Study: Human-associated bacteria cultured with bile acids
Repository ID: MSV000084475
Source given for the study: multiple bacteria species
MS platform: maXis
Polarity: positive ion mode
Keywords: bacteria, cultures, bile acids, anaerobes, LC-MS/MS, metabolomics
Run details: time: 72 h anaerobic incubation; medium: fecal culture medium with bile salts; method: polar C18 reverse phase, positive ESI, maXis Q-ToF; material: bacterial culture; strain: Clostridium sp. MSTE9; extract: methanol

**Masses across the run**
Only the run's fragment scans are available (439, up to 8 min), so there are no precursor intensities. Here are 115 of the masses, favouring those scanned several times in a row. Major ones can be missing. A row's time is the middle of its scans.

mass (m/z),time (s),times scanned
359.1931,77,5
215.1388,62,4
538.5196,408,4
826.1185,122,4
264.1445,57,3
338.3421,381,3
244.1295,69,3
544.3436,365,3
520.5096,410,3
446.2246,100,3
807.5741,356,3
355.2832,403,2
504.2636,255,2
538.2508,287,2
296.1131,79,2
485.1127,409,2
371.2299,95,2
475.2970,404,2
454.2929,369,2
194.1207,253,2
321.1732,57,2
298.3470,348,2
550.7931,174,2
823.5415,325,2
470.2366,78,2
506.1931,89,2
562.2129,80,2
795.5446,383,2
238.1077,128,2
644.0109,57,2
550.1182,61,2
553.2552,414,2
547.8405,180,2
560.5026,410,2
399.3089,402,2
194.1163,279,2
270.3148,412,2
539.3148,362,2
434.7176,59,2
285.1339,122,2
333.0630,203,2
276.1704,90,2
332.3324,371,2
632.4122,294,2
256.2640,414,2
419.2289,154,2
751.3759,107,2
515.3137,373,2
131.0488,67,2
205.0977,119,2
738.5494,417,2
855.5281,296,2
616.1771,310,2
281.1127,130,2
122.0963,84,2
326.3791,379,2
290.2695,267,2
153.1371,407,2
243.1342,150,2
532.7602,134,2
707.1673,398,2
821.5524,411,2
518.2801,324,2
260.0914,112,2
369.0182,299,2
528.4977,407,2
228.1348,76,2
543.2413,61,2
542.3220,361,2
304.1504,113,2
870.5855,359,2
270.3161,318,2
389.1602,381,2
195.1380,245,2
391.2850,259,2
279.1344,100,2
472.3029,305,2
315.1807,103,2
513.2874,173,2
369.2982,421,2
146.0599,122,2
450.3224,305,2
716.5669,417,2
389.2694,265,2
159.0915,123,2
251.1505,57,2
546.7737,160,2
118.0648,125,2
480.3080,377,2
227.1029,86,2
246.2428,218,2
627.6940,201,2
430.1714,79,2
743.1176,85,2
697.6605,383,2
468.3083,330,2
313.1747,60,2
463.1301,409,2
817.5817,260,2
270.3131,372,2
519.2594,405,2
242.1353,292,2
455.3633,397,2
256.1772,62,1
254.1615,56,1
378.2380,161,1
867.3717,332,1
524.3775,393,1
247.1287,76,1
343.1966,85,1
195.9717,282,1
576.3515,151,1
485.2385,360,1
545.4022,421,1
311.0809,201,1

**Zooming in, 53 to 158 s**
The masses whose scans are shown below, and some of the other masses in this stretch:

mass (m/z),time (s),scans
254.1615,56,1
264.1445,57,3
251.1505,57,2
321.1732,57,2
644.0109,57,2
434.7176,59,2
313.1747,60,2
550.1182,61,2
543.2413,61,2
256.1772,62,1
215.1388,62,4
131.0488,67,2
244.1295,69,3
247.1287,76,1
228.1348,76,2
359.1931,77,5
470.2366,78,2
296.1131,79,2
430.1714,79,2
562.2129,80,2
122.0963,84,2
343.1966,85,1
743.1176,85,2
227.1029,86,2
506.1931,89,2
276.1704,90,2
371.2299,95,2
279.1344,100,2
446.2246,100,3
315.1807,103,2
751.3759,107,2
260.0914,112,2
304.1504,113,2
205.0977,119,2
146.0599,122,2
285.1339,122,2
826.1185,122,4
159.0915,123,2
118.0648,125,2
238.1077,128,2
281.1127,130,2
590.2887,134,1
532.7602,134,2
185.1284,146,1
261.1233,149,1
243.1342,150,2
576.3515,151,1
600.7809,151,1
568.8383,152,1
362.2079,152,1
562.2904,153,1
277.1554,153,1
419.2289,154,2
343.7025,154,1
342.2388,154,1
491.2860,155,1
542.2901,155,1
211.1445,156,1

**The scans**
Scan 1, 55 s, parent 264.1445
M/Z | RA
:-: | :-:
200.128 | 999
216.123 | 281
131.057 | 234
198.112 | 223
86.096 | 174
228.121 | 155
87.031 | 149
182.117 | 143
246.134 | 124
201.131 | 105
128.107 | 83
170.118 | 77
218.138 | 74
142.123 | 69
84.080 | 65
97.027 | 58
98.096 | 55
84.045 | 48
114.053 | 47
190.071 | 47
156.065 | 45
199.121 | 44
Ion C11H22NO6+, likely [M+H]+ of C11H21NO6; structure open.
Peak formulas, by exact mass:
  246.134 C11H20NO5+ (H2O lost)
  218.138 C10H20NO4+ (CH2O2 lost)
  216.123 C10H18NO4+ (CH4O2 lost)
  200.128 C10H18NO3+ (CH2O2 + H2O lost)
  198.112 C10H16NO3+
  190.071 C7H12NO5+ (C4H10O lost)
  182.117 C10H16NO2+
  170.118 C9H16NO2+ (C2H6O4 lost)
  142.123 C8H16NO+
  128.107 C7H14NO+
  98.096 C6H12N+
  86.096 C5H12N+
  84.080 C5H10N+

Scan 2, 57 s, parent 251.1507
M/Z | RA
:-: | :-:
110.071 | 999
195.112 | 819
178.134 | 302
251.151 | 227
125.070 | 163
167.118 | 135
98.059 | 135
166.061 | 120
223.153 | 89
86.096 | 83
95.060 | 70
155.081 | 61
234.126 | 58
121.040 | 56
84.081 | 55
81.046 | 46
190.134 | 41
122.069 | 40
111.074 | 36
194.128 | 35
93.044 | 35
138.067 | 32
Ion C12H19N4O2+, likely [M+H]+ of C12H18N4O2; structure open. Class: Carboxylic acids and derivatives.
Peak formulas, by exact mass:
  251.151 precursor
  195.112 C10H15N2O2+ (C2H4N2 lost)
  190.134 C11H16N3+ (CH3NO2 lost)
  178.134 C10H16N3+ (C2H3NO2 lost)
  167.118 C9H15N2O+ (C3H4N2O lost)
  166.061 C7H8N3O2+ (C5H11N lost)
  155.081 C7H11N2O2+ (C5H8N2 lost)
  121.040 C6H5N2O+
  110.071 C5H8N3+
  98.059 C5H8NO+
  95.060 C5H7N2+
  86.096 C5H12N+
  84.081 C5H10N+
Ranked candidates for C12H18N4O2 [M+H]+:
  Cyclo(histidyl-leucyl), CC(C)CC1NC(=O)C(Cc2cnc[nH]2)NC1=O, p=37%
  something else, p=63%

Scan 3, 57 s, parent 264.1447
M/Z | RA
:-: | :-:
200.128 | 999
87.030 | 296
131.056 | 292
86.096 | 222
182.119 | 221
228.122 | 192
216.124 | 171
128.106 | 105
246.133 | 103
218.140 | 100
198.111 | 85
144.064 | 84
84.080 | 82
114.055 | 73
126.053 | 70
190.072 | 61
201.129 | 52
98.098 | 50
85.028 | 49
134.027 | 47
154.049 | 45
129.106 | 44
Ion C11H22NO6+, likely [M+H]+ of C11H21NO6; structure open. Class: Carboxylic acids and derivatives.
Peak formulas, by exact mass:
  246.133 C11H20NO5+ (H2O lost)
  228.122 C11H18NO4+ (2 H2O lost)
  218.140 C10H20NO4+ (CH2O2 lost)
  216.124 C10H18NO4+ (CH4O2 lost)
  200.128 C10H18NO3+ (CH2O2 + H2O lost)
  198.111 C10H16NO3+
  190.072 C7H12NO5+ (C4H10O lost)
  144.064 C6H10NO3+
  114.055 C5H8NO2+
  86.096 C5H12N+
  85.028 C4H5O2+
  84.080 C5H10N+
Ranked candidates for C11H21NO6 [M+H]+:
  CC(C)CC(NCC(=O)C(O)C(O)CO)C(=O)O, p=19%
  CC(C)CC(NCC1(O)OCC(O)C1O)C(=O)O (in silico), p=16%
  something else, p=65%

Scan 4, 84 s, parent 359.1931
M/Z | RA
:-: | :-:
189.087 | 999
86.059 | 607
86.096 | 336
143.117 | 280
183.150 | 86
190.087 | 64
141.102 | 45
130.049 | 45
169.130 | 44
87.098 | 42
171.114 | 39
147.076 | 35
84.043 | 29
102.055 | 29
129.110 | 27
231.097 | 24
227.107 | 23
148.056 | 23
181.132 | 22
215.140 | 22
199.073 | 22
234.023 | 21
Ion C15H27N4O6+, likely [M+H]+ of C15H26N4O6; structure open. Class: Carboxylic acids and derivatives.
Peak formulas, by exact mass:
  190.087 C11H12NO2+
  189.087 C7H13N2O4+
  143.117 C7H15N2O+
  141.102 C7H13N2O+
  86.096 C5H12N+
  86.059 C4H8NO+
Ranked candidates for C15H26N4O6 [M+H]+:
  CC(C)CC(NC(=O)CN)C(=O)N1CC(O)CC1C(=O)NCC(=O)O (in silico), p=10%
  CCC(C)C(NC(=O)CN)C(=O)N1CC(O)CC1C(=O)NCC(=O)O (in silico), p=4%
  something else, p=86%

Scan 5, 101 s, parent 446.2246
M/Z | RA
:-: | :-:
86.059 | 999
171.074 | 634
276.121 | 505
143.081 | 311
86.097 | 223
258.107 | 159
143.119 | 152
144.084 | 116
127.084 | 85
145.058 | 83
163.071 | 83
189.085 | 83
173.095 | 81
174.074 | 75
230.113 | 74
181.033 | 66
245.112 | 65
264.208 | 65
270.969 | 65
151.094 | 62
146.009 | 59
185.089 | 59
Ion C18H32N5O8+, likely [M+H]+ of C18H31N5O8; structure open.
Peak formulas, by exact mass:
  258.107 C10H16N3O5+
  230.113 C9H16N3O4+
  181.033 C5H9O7+
  173.095 C12H13O+
  171.074 C5H9N5O2+•
  163.071 C5H11N2O4+
  146.009 C4H4NO5+
  143.081 C6H11N2O2+
  86.097 C5H12N+
  86.059 C4H8NO+
Ranked candidates for C18H31N5O8 [M+H]+:
  CC(C)CC(NC(=O)CN)C(=O)N1CC(O)CC1C(=O)NCC(=O)NC(CO)C(=O)O (in silico), p=7%
  CCC(C)C(NC(=O)CN)C(=O)N1CC(O)CC1C(=O)NCC(=O)NC(CO)C(=O)O (in silico), p=4%
  something else, p=89%

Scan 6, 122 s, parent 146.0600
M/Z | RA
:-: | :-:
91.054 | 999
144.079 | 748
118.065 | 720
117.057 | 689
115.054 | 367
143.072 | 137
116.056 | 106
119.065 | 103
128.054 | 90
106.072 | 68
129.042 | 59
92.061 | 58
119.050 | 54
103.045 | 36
Ion formula C9H8NO+; adduct and structure open. Class: Indoles and derivatives. May be an in-source fragment.
Peak formulas, by exact mass:
  118.065 C8H8N+ (CO lost)
  117.057 C8H7N+•
  91.054 C7H7+ (C2HNO lost)

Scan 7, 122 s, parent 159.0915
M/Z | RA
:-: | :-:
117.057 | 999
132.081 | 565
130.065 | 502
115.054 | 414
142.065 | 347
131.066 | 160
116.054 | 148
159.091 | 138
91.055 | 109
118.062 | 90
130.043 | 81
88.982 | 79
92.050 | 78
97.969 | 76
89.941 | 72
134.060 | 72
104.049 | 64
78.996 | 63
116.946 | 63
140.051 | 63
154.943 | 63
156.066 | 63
Ion C10H11N2+, likely [M+H]+ of C10H10N2; structure open. Class: Indoles and derivatives.
Peak formulas, by exact mass:
  159.091 precursor
  142.065 C10H8N+ (NH3 lost)
  132.081 C9H10N+ (HCN lost)
  130.065 C9H8N+ (CH3N lost)
  117.057 C8H7N+•
  115.054 C9H7+ (CH4N2 lost)
  104.049 C7H6N+ (C3H5N lost)
  92.050 C6H6N+ (C4H5N lost)
  91.055 C7H7+ (C3H4N2 lost)
Ranked candidates for C10H10N2 [M+H]+:
  1,2,3,4-tetrahydropyrrolo[2,3-b]indole, c1ccc2c3c([nH]c2c1)NCC3, p=39%
  3-(aziridin-2-yl)-1H-indole, c1ccc2c(C3CN3)c[nH]c2c1, p=10%
  2-(1H-indol-3-yl)ethanimine, N=CCc1c[nH]c2ccccc12, p=6%
  something else, p=45%

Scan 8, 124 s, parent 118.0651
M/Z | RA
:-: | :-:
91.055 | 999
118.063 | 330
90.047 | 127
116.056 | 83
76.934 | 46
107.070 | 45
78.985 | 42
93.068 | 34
Ion formula C8H8N+; adduct and structure open.
Peak formulas, by exact mass:
  91.055 C7H7+ (HCN lost)
  90.047 C7H6+•

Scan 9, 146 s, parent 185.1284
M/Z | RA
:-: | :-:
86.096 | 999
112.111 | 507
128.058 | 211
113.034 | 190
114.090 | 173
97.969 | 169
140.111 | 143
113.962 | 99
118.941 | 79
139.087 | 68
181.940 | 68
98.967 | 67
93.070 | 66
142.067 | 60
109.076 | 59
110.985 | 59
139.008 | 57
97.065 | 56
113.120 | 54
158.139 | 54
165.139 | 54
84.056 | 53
Ion C9H17N2O2+, likely [M+H]+ of C9H16N2O2; structure open. Class: Carboxylic acids and derivatives.
Peak formulas, by exact mass:
  139.087 C7H11N2O+ (C2H6O lost)
  113.034 C4H5N2O2+ (C5H12 lost)
  112.111 C7H14N+ (C2H3NO2 lost)
  109.076 C6H9N2+ (C3H8O2 lost)
  97.065 C6H9O+ (C3H8N2O lost)
  93.070 C7H9+ (C2H8N2O2 lost)
  86.096 C5H12N+ (C4H5NO2 lost)
Ranked candidates for C9H16N2O2 [M+H]+:
  3-methyl-6-(2-methylpropyl)piperazine-2,5-dione, CC(C)CC1NC(=O)C(C)NC1=O, p=13%
  3-[(2S)-Butan-2-yl]-6-methylpiperazine-2,5-dione, CCC(C)C1NC(=O)C(C)NC1=O, p=10%
  something else, p=77%

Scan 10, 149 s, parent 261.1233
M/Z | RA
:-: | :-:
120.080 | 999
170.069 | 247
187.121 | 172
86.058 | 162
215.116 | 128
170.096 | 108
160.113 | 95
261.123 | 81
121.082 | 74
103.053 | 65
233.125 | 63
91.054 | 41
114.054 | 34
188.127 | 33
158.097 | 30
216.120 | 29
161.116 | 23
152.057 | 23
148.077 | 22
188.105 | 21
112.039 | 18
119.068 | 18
Ion C14H17N2O3+, likely [M+H]+ of C14H16N2O3; structure open. This scan alone may not settle the call.
Peak formulas, by exact mass:
  261.123 precursor
  170.096 C12H12N+ (C2H5NO3 lost)
  170.069 C7H10N2O3+•
  120.080 C8H10N+
  103.053 C8H7+
  91.054 C7H7+

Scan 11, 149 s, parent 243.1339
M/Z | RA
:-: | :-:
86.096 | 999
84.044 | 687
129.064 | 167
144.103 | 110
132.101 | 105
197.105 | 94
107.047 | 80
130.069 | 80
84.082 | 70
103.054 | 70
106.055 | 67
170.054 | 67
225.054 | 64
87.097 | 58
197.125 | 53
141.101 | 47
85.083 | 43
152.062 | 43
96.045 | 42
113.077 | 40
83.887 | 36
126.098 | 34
Ion C11H19N2O4+, likely [M+H]+ of C11H18N2O4; structure open. Class: Carboxylic acids and derivatives. This scan alone may not settle the call.
Peak formulas, by exact mass:
  132.101 C6H14NO2+
  103.054 C8H7+
  96.045 C5H6NO+
  86.096 C5H12N+
  84.044 C4H6NO+
Ranked candidates for C11H18N2O4 [M+H]+:
  Pyroglutamylleucine, CC(C)CC(NC(=O)C1CCC(=O)N1)C(=O)O, p=13%
  something else, p=87%

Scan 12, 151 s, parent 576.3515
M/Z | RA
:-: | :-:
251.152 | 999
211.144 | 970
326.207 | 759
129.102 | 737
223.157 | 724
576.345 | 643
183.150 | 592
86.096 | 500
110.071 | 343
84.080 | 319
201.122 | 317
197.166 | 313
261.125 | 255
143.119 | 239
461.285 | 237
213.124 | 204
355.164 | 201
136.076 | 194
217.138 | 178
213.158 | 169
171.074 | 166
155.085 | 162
Fragments with one fitting formula: 155.085 C12H11+, 136.076 C8H10NO+, 129.102 C6H13N2O+, 110.071 C5H8N3+, 86.096 C5H12N+, 84.080 C5H10N+. Commonly read as 136.076 (tyrosine immonium), 110.071 (histidine immonium), 86.096 (leucine or isoleucine immonium), though other structures fit. Formula: undetermined. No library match.

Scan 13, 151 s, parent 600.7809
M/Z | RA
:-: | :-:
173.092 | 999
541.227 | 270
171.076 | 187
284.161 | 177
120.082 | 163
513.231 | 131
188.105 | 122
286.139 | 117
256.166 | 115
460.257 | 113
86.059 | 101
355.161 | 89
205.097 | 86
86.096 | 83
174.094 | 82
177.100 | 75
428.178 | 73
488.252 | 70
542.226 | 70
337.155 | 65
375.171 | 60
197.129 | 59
Fragments with one fitting formula: 173.092 C7H13N2O3+, 171.076 C7H11N2O3+, 86.096 C5H12N+, 86.059 C4H8NO+. Formula: undetermined. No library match.

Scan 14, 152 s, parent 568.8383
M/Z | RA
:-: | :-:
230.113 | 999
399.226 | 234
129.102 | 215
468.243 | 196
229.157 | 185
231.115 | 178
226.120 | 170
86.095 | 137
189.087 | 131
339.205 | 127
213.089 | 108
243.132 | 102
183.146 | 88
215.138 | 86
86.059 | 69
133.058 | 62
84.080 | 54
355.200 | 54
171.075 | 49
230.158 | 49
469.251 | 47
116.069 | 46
Fragments with one fitting formula: 86.059 C4H8NO+, 84.080 C5H10N+. Formula: undetermined. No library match.

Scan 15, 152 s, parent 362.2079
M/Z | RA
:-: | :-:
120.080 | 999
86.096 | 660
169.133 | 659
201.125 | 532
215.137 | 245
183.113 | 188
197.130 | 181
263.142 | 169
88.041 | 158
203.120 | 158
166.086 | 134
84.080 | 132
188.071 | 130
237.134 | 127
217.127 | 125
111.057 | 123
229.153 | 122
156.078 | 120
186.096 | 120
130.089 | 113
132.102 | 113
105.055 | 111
Best ion formula, uncertain: C19H28N3O4+.
Peak formulas, by exact mass:
  263.142 C17H17N3+•
  188.071 C11H10NO2+
  183.113 C9H15N2O2+
  169.133 C9H17N2O+
  166.086 C9H12NO2+
  132.102 C6H14NO2+
  120.080 C8H10N+
  105.055 C4H9O3+
  86.096 C5H12N+

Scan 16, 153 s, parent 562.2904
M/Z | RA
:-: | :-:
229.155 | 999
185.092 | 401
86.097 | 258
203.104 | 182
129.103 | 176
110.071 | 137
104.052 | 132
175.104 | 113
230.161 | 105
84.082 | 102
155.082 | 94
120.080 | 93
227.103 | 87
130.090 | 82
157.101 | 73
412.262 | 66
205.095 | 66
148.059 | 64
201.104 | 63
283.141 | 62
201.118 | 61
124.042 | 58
Ion C24H44N5O8S+, likely [M+H]+ of C24H43N5O8S; structure open. This scan alone may not settle the call.
Peak formulas, by exact mass:
  412.262 C21H38N3O3S+
  230.161 C9H20N5O2+
  229.155 C11H21N2O3+
  227.103 C10H15N2O4+
  185.092 C8H13N2O3+
  157.101 C12H13+
  155.082 C7H11N2O2+
  129.103 C6H13N2O+
  124.042 C3H10NO2S+
  120.080 C8H10N+
  110.071 C5H8N3+
  104.052 C4H10NS+
  86.097 C5H12N+
  84.082 C5H10N+

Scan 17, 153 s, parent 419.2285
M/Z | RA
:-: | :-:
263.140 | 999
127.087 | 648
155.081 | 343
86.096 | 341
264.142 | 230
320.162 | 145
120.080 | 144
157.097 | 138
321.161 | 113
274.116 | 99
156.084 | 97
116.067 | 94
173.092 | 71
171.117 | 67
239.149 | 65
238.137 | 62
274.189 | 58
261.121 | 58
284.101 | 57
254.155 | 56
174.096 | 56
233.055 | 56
Ion C21H31N4O5+, likely [M+H]+ of C21H30N4O5; structure open.
Peak formulas, by exact mass:
  321.161 C20H21N2O2+
  263.140 C14H19N2O3+
  254.155 C17H20NO+
  239.149 C11H19N4O2+
  233.055 C11H9N2O4+
  173.092 C7H13N2O3+
  171.117 C13H15+
  157.097 C7H13N2O2+
  155.081 C7H11N2O2+
  127.087 C6H11N2O+
  120.080 C8H10N+
  86.096 C5H12N+
Ranked candidates for C21H30N4O5 [M+H]+:
  CCC(C)C(NC(N)=O)C(=O)NC(Cc1ccccc1)C(=O)N1CCCC1C(=O)O (in silico), p=9%
  CC(C)C(N)C(=O)NCC(=O)N1CCCC1C(=O)NC(Cc1ccccc1)C(=O)O (in silico), p=3%
  something else, p=88%

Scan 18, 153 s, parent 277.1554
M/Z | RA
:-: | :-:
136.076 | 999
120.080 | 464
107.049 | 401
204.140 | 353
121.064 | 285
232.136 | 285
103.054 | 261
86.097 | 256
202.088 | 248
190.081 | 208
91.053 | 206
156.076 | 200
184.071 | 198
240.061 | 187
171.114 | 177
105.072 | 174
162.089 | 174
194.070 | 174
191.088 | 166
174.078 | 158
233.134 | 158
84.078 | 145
Ion C15H21N2O3+, likely [M+H]+ of C15H20N2O3; structure open.

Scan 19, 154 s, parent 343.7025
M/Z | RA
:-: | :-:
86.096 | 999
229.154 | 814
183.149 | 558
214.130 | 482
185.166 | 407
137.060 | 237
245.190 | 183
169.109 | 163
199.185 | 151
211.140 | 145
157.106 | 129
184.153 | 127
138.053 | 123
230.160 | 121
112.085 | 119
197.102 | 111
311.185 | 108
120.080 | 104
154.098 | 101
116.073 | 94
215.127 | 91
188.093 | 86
Fragments with one fitting formula: 137.060 C8H9O2+, 120.080 C8H10N+, 86.096 C5H12N+. Commonly read as 86.096 (leucine or isoleucine immonium), though other structures fit. Formula: undetermined. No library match.

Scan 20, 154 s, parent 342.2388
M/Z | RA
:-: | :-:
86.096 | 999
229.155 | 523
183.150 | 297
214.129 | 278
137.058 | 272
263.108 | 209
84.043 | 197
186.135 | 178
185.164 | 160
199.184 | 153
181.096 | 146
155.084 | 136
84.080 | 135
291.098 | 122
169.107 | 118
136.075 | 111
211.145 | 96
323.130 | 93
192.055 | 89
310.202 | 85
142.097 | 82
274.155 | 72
Ion C17H32N3O4+, likely [M+H]+ of C17H31N3O4; structure open. Class: Carboxylic acids and derivatives.
Peak formulas, by exact mass:
  229.155 C11H21N2O3+
  211.145 C11H19N2O2+
  185.164 C10H21N2O+
  183.150 C10H19N2O+
  181.096 C9H13N2O2+
  142.097 C6H12N3O+
  137.058 C6H7N3O+•
  136.075 C8H10NO+
  86.096 C5H12N+
Ranked candidates for C17H31N3O4 [M+H]+:
  diprotin A, CCC(C)C(N)C(=O)N1CCCC1C(=O)NC(C(=O)O)C(C)CC, p=10%
  Leu-Pro-Ile, CCC(C)C(NC(=O)C1CCCN1C(=O)C(N)CC(C)C)C(=O)O, p=8%
  Leu-Pro-Leu, CC(C)CC(N)C(=O)N1CCCC1C(=O)NC(CC(C)C)C(=O)O, p=5%
  Ile-Pro-Leu, CCC(C)C(N)C(=O)N1CCCC1C(=O)NC(CC(C)C)C(=O)O, p=3%
  something else, p=74%

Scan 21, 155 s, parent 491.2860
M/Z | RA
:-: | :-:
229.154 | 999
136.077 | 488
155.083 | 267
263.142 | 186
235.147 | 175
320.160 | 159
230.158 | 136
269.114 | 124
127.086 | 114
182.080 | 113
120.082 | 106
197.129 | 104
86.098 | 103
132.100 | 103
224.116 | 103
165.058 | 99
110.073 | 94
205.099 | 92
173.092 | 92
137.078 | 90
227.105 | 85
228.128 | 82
Best ion formula, uncertain: C25H39N4O6+.
Peak formulas, by exact mass:
  320.160 C16H22N3O4+
  269.114 C12H17N2O5+
  263.142 C19H19O+
  235.147 C18H19+
  229.154 C11H21N2O3+
  224.116 C11H16N2O3+•
  197.129 C10H17N2O2+
  182.080 C9H12NO3+
  173.092 C7H13N2O3+
  127.086 C6H11N2O+
Ranked candidates for C25H38N4O6 [M+H]+:
  tyrosyl-l-valyl-l-prolyl-l-leucine, CC(C)CC(NC(=O)C1CCCN1C(=O)C(NC(=O)C(N)Cc1ccc(O)cc1)C(C)C)C(=O)O, p=31%
  CC(C)CC(NC(=O)C1CCCN1C(=O)C(Cc1ccc(O)cc1)NC(=O)C(N)C(C)C)C(=O)O (in silico), p=3%
  CCC(C)C(NC(=O)C1CCCN1C(=O)C(NC(=O)C(N)Cc1ccc(O)cc1)C(C)C)C(=O)O (in silico), p=3%
  something else, p=63%

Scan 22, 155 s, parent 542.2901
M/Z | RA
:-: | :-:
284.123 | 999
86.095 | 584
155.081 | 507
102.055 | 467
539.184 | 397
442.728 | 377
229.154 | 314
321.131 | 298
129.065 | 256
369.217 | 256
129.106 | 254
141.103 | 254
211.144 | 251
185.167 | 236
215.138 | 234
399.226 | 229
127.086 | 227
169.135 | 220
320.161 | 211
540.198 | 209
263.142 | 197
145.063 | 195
Fragments with one fitting formula: 141.103 C7H13N2O+, 129.065 C5H9N2O2+, 102.055 C4H8NO2+. Formula: undetermined. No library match.

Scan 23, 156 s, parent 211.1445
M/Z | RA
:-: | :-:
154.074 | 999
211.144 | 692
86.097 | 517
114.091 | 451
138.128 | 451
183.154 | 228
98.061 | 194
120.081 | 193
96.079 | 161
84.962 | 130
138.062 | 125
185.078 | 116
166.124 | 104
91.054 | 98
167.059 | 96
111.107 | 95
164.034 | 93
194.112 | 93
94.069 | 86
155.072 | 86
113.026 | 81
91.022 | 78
[M+H]+ of C11H18N2O2; a weak lead is Cyclo(proline-leucine), CC(C)CC1NC(=O)C2CCCN2C1=O or something close to it. Class: Carboxylic acids and derivatives.
Peak formulas, by exact mass:
  211.144 precursor
  154.074 C7H10N2O2+•
  138.128 C9H16N+ (C2H3NO2 lost)
  120.081 C8H10N+ (C3H9NO2 lost)
  114.091 C6H12NO+ (C5H7NO lost)
  91.054 C7H7+

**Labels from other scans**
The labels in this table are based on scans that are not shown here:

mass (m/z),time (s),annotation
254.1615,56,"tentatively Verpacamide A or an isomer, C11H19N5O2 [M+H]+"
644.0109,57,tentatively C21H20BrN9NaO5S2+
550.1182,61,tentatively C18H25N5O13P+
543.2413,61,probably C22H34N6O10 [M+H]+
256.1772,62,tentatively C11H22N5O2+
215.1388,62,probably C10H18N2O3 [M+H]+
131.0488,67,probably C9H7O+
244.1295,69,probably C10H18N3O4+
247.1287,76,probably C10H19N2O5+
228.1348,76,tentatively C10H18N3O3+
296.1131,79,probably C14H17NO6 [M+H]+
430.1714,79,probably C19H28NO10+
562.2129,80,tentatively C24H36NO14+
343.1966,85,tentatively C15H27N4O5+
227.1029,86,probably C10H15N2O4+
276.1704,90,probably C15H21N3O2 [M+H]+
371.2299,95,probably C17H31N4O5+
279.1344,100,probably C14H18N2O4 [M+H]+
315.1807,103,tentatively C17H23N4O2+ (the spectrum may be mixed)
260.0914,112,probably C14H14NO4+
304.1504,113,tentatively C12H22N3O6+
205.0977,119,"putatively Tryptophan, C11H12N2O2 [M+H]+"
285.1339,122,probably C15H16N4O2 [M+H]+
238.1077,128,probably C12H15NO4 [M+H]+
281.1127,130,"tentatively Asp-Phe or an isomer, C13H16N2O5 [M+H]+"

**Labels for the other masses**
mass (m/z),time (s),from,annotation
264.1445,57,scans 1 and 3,probably C11H21NO6 [M+H]+
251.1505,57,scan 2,probably C12H18N4O2 [M+H]+
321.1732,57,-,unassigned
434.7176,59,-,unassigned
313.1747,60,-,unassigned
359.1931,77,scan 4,probably C15H26N4O6 [M+H]+
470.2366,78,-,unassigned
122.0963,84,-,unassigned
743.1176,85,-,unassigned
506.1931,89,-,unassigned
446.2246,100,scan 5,probably C18H31N5O8 [M+H]+
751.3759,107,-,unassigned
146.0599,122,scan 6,C9H8NO+
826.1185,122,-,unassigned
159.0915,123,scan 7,probably C10H10N2 [M+H]+
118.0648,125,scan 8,C8H8N+
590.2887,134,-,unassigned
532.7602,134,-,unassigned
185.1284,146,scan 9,probably C9H16N2O2 [M+H]+
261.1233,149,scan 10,probably C14H16N2O3 [M+H]+
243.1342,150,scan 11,probably C11H18N2O4 [M+H]+
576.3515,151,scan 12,unassigned
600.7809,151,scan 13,unassigned
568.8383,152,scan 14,unassigned
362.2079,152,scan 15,tentatively C19H28N3O4+
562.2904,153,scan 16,probably C24H43N5O8S [M+H]+
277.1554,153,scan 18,probably C15H20N2O3 [M+H]+
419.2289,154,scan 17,probably C21H30N4O5 [M+H]+
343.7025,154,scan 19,unassigned
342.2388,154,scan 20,probably C17H31N3O4 [M+H]+
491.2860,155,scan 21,tentatively C25H39N4O6+
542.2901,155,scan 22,unassigned
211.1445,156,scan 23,"tentatively Cyclo(proline-leucine) or an isomer, C11H18N2O2 [M+H]+"